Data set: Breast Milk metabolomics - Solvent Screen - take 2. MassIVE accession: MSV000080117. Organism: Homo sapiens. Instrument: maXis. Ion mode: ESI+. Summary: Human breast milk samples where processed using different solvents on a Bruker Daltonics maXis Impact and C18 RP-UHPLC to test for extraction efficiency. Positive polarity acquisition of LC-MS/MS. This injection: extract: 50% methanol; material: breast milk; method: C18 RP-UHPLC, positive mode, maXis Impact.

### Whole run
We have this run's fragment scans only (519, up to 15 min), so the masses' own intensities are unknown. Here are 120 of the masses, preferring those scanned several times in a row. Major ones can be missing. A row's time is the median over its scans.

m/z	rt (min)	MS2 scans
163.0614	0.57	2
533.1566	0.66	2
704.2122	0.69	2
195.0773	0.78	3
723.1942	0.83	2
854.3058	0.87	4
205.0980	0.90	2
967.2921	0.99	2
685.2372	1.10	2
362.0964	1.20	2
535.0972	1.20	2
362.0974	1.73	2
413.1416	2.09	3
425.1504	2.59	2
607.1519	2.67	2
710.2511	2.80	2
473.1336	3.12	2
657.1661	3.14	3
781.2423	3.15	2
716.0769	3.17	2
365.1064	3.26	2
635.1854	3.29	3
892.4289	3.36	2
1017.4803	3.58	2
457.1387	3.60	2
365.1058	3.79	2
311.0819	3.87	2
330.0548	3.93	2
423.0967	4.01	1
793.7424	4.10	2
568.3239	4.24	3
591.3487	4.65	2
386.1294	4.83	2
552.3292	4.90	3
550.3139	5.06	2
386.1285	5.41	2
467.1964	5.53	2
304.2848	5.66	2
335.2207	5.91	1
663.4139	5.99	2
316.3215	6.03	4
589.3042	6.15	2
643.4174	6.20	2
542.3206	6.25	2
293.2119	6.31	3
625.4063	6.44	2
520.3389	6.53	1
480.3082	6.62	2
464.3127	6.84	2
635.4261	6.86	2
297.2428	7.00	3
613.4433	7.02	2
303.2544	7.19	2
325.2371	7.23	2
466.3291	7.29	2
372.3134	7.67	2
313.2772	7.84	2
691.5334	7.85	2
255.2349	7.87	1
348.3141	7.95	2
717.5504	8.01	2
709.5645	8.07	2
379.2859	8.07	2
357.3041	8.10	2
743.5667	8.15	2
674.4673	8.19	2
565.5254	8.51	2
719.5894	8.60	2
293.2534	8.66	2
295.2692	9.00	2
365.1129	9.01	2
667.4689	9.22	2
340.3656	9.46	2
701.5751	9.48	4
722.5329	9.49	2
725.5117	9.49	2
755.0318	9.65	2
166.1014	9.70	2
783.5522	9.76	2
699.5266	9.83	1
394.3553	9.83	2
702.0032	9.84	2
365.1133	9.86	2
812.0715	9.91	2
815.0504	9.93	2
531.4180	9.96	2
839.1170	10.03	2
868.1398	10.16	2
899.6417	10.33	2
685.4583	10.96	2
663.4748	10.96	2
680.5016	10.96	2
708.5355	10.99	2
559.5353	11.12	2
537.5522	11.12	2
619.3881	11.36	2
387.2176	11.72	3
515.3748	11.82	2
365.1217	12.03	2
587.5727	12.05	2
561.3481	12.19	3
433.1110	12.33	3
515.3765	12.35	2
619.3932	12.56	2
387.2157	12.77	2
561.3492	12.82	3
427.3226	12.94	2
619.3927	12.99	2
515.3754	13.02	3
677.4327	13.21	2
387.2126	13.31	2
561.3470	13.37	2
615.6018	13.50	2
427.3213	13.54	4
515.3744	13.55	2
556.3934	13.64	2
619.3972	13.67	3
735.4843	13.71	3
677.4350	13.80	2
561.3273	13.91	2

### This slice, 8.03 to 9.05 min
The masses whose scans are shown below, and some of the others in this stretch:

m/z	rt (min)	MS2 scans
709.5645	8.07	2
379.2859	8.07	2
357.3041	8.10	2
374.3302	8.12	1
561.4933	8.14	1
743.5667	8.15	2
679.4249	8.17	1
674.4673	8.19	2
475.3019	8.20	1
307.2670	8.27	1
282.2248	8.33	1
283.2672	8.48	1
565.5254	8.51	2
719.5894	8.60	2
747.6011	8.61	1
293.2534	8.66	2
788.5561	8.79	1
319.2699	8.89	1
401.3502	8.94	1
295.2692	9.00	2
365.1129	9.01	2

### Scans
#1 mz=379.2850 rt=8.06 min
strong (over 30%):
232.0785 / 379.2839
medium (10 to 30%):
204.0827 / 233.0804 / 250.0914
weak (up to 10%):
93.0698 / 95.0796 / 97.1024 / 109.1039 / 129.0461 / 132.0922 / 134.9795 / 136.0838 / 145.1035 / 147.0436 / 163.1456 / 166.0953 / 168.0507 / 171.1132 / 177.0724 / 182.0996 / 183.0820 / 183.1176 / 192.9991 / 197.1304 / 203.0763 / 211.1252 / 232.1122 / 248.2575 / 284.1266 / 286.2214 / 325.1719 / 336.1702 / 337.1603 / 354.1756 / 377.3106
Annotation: The ion is C21H40NaO4+. Another ion of the same compound would help confirm this.

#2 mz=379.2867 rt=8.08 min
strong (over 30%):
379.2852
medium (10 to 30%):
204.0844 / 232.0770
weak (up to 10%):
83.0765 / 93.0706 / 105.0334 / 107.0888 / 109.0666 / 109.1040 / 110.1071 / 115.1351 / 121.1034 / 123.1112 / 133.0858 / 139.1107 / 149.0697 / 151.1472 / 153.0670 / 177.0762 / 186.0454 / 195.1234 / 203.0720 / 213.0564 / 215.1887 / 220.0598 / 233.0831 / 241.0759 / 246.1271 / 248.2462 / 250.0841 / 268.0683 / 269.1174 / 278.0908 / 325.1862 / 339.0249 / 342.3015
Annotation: The ion is C21H40NaO4+. Another ion of the same compound would help confirm this.

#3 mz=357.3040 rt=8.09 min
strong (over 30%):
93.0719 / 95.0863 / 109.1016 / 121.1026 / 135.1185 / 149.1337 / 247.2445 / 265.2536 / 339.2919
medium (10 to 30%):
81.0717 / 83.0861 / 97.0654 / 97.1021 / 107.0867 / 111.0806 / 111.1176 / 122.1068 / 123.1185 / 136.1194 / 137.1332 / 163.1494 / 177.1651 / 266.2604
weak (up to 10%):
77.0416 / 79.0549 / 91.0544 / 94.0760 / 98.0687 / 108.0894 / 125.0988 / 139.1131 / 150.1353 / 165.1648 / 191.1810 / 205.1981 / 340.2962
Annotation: C21H41O4+; most likely C21H40O4 as [M+H]+. No structure assigned. Class: Glycerolipids.
Fragment ions:
  79.0549 C6H7+
  81.0717 C6H9+
  83.0861 C6H11+
  91.0544 C7H7+
  95.0863 C7H11+
  97.0654 C6H9O+
  97.1021 C7H13+
  107.0867 C8H11+
  109.1016 C8H13+
  111.0806 C7H11O+
  111.1176 C8H15+
  121.1026 C9H13+
  123.1185 C9H15+
  135.1185 C10H15+
  137.1332 C10H17+
  139.1131 C9H15O+
  149.1337 C11H17+
  163.1494 C12H19+
  165.1648 C12H21+
  177.1651 C13H21+
  191.1810 C14H23+
  247.2445 C18H31+
  265.2536 C18H33O+ loss of C3H8O3
  339.2919 C21H39O3+ loss of H2O

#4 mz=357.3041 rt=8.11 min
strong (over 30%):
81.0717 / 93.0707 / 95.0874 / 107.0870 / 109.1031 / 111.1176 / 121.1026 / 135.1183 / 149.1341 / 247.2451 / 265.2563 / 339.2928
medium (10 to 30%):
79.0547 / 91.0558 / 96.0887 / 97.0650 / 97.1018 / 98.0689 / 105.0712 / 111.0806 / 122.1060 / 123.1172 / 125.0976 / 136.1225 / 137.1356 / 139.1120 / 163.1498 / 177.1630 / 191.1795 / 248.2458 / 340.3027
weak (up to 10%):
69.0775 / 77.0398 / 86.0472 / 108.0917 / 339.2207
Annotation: C21H41O4+; most likely C21H40O4 as [M+H]+. No structure assigned. Class: Glycerolipids.
Fragment ions:
  77.0398 C6H5+
  79.0547 C6H7+
  91.0558 C7H7+
  93.0707 C7H9+
  97.0650 C6H9O+
  97.1018 C7H13+
  105.0712 C8H9+
  107.0870 C8H11+
  111.0806 C7H11O+
  111.1176 C8H15+
  121.1026 C9H13+
  123.1172 C9H15+
  125.0976 C8H13O+
  135.1183 C10H15+
  139.1120 C9H15O+
  149.1341 C11H17+
  163.1498 C12H19+
  177.1630 C13H21+
  191.1795 C14H23+
  339.2928 C21H39O3+ loss of H2O

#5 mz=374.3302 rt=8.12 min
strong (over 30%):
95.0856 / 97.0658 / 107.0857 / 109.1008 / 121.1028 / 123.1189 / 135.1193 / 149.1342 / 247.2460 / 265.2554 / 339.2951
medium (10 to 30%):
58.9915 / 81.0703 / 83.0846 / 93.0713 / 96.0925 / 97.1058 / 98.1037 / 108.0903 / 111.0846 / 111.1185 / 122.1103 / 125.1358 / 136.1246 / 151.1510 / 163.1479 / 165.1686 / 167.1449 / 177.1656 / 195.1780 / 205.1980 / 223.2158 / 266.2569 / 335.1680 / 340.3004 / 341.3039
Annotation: Comes out with scan 3, and the two masses fit one molecule, C21H40O4, as [M+H]+ there and [M+NH4]+ here. The ion is then C21H44NO4+.

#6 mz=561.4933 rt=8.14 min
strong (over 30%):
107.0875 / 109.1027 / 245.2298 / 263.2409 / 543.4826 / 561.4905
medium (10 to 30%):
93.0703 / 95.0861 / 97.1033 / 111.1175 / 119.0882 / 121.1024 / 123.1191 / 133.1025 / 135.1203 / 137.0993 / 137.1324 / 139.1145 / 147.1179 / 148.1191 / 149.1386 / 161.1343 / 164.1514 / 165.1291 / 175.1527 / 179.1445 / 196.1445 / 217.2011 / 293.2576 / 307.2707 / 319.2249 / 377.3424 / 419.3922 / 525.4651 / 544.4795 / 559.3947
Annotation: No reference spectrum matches. Formula: undetermined. Mass differences fit H2O to 543.4826. By mass alone: 165.1291 C11H17O+, 149.1386 C5H17N4O+, 121.1024 C9H13+, 111.1175 C8H15+, 109.1027 C8H13+, 95.0861 C7H11+, 93.0703 C7H9+.

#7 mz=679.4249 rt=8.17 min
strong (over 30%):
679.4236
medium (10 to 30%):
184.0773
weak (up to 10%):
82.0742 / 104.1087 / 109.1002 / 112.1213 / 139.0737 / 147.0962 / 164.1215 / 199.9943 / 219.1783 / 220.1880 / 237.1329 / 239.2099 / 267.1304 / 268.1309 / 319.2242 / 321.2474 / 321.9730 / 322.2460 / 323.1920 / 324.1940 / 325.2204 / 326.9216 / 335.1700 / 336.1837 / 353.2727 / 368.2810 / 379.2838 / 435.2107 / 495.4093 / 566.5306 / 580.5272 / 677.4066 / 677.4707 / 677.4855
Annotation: Best ion formula, uncertain: C39H60NaO8+. Another ion of the same compound would help confirm this.

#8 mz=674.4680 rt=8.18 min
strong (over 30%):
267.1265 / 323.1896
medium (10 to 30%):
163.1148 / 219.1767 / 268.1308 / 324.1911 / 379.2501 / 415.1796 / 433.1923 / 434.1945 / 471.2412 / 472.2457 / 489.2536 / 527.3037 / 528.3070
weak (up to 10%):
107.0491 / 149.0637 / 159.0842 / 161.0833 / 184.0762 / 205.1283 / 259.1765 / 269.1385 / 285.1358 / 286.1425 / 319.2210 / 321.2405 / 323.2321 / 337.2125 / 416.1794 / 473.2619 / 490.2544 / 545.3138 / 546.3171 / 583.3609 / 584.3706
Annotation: The ion is C39H64NO8+. Class: Benzene and substituted derivatives.
Fragment ions:
  107.0491 C7H7O+
  184.0762 C12H10NO+
  269.1385 C14H21O5+
  321.2405 C20H33O3+
  545.3138 C31H45O8+

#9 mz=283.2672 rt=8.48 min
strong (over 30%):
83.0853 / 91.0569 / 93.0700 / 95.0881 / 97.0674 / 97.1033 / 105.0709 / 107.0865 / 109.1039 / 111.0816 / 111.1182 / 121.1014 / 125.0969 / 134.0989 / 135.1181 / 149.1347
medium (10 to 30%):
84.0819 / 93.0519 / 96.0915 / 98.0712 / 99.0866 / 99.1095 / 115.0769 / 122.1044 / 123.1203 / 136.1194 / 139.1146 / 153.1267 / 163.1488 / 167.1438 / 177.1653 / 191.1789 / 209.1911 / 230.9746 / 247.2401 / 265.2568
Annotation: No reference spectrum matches. Formula: undetermined. Mass differences fit H2O to 265.2568. By mass alone: 115.0769 C6H11O2+, 111.1182 C8H15+, 83.0853 C6H11+.

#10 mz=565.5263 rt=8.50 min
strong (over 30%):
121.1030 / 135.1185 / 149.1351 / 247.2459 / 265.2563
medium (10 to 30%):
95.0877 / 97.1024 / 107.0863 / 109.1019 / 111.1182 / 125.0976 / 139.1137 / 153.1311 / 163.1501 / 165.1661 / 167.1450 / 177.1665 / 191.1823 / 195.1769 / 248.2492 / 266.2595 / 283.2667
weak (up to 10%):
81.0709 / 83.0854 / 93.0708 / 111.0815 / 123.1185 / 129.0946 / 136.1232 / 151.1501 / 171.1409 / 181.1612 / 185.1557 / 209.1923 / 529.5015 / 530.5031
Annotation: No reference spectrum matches. Formula: undetermined. By mass alone: 135.1185 C10H15+, 125.0976 C8H13O+, 123.1185 C9H15+, 111.1182 C8H15+, 109.1019 C8H13+, 107.0863 C8H11+, 97.1024 C7H13+, 93.0708 C7H9+, 83.0854 C6H11+, 81.0709 C6H9+.

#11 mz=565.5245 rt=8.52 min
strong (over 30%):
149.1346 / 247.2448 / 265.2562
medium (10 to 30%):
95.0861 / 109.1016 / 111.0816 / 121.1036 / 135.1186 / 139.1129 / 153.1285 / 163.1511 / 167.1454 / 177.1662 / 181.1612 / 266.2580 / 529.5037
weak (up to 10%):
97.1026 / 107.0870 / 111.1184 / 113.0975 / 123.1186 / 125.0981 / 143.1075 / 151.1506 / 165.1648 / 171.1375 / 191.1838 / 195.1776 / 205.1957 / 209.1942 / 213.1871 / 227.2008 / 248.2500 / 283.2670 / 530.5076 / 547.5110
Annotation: Best ion formula, uncertain: C36H69O4+. A better scan would help confirm this. Some main peaks are unassigned, so the spectrum may be mixed.

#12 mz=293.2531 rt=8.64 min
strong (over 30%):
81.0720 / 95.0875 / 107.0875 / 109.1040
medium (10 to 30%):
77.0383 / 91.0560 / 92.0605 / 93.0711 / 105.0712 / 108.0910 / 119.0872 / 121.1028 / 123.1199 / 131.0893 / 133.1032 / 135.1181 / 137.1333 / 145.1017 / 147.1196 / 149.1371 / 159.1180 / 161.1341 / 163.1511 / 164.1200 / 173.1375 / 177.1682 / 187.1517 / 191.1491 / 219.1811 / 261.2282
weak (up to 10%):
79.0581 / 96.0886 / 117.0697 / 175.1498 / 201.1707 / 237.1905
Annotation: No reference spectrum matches. Formula: undetermined. Mass differences fit CH4O to 261.2282. By mass alone: 93.0711 C7H9+.

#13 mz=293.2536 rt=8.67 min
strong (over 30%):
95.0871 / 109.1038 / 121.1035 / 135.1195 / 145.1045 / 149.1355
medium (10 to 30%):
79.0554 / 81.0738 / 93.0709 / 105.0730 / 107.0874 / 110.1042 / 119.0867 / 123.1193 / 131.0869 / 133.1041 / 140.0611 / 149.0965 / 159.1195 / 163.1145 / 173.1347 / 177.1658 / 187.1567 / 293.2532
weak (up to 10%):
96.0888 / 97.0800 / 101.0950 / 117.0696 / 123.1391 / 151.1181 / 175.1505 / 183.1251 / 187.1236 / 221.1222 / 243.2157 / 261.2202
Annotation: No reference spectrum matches. Formula: undetermined. By mass alone: 93.0709 C7H9+, 79.0554 C6H7+.

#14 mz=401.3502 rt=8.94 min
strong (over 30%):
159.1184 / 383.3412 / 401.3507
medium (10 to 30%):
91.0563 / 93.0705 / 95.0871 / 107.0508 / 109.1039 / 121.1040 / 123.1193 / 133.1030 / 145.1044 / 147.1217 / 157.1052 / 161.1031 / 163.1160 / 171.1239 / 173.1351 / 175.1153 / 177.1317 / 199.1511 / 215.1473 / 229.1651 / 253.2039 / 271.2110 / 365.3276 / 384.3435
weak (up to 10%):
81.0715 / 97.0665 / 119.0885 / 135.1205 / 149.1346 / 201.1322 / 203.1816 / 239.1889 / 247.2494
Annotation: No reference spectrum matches. Formula: undetermined. Mass differences fit H2O to 383.3412, 2 H2O to 365.3276. By mass alone: 97.0665 C6H9O+, 95.0871 C7H11+, 93.0705 C7H9+, 81.0715 C6H9+.

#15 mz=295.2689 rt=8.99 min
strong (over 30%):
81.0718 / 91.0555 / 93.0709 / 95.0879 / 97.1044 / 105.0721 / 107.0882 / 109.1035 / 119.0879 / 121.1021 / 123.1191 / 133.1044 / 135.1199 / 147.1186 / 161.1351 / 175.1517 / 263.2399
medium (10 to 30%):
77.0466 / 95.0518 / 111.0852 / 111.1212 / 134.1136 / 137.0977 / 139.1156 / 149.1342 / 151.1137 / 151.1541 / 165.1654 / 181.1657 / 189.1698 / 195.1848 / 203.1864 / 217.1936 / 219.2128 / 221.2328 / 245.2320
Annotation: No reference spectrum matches. Formula: undetermined. Mass differences fit CH4O to 263.2399. By mass alone: 93.0709 C7H9+.

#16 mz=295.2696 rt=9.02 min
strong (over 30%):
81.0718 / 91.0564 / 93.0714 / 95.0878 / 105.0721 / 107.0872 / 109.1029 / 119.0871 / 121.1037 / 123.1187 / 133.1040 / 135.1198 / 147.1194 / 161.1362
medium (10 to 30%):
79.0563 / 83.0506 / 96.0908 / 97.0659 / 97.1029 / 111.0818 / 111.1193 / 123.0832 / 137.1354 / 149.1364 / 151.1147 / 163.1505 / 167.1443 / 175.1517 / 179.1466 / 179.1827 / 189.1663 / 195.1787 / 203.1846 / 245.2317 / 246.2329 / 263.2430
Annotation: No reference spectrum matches. Formula: undetermined. Mass differences fit CH4O to 263.2430. By mass alone: 93.0714 C7H9+, 83.0506 C5H7O+.

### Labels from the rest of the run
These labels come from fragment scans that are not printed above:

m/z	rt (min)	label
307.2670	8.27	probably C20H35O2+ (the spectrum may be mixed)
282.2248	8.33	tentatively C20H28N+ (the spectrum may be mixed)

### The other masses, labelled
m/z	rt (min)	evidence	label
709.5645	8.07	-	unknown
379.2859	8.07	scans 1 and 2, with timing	probably [M+Na]+ of the molecule that gives 357.3041 (C21H40O4)
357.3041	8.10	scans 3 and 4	probably C21H40O4 [M+H]+
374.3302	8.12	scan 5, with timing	probably [M+NH4]+ of the molecule that gives 357.3041 (C21H40O4)
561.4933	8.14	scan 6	unknown
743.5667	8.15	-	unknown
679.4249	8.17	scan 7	tentatively C39H60NaO8+
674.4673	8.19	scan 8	C39H64NO8+
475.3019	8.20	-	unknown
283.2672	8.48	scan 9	unknown
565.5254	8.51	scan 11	tentatively C36H69O4+ (the spectrum may be mixed)
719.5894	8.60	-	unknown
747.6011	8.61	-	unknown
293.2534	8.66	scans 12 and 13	unknown
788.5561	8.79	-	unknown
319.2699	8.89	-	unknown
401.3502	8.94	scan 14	unknown
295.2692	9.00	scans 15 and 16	unknown
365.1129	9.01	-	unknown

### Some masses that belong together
- At 8.10 min, 3 masses probably come from one molecule, C21H40O4: 357.3041 [M+H]+, 379.2859 [M+Na]+ and 374.3302 [M+NH4]+.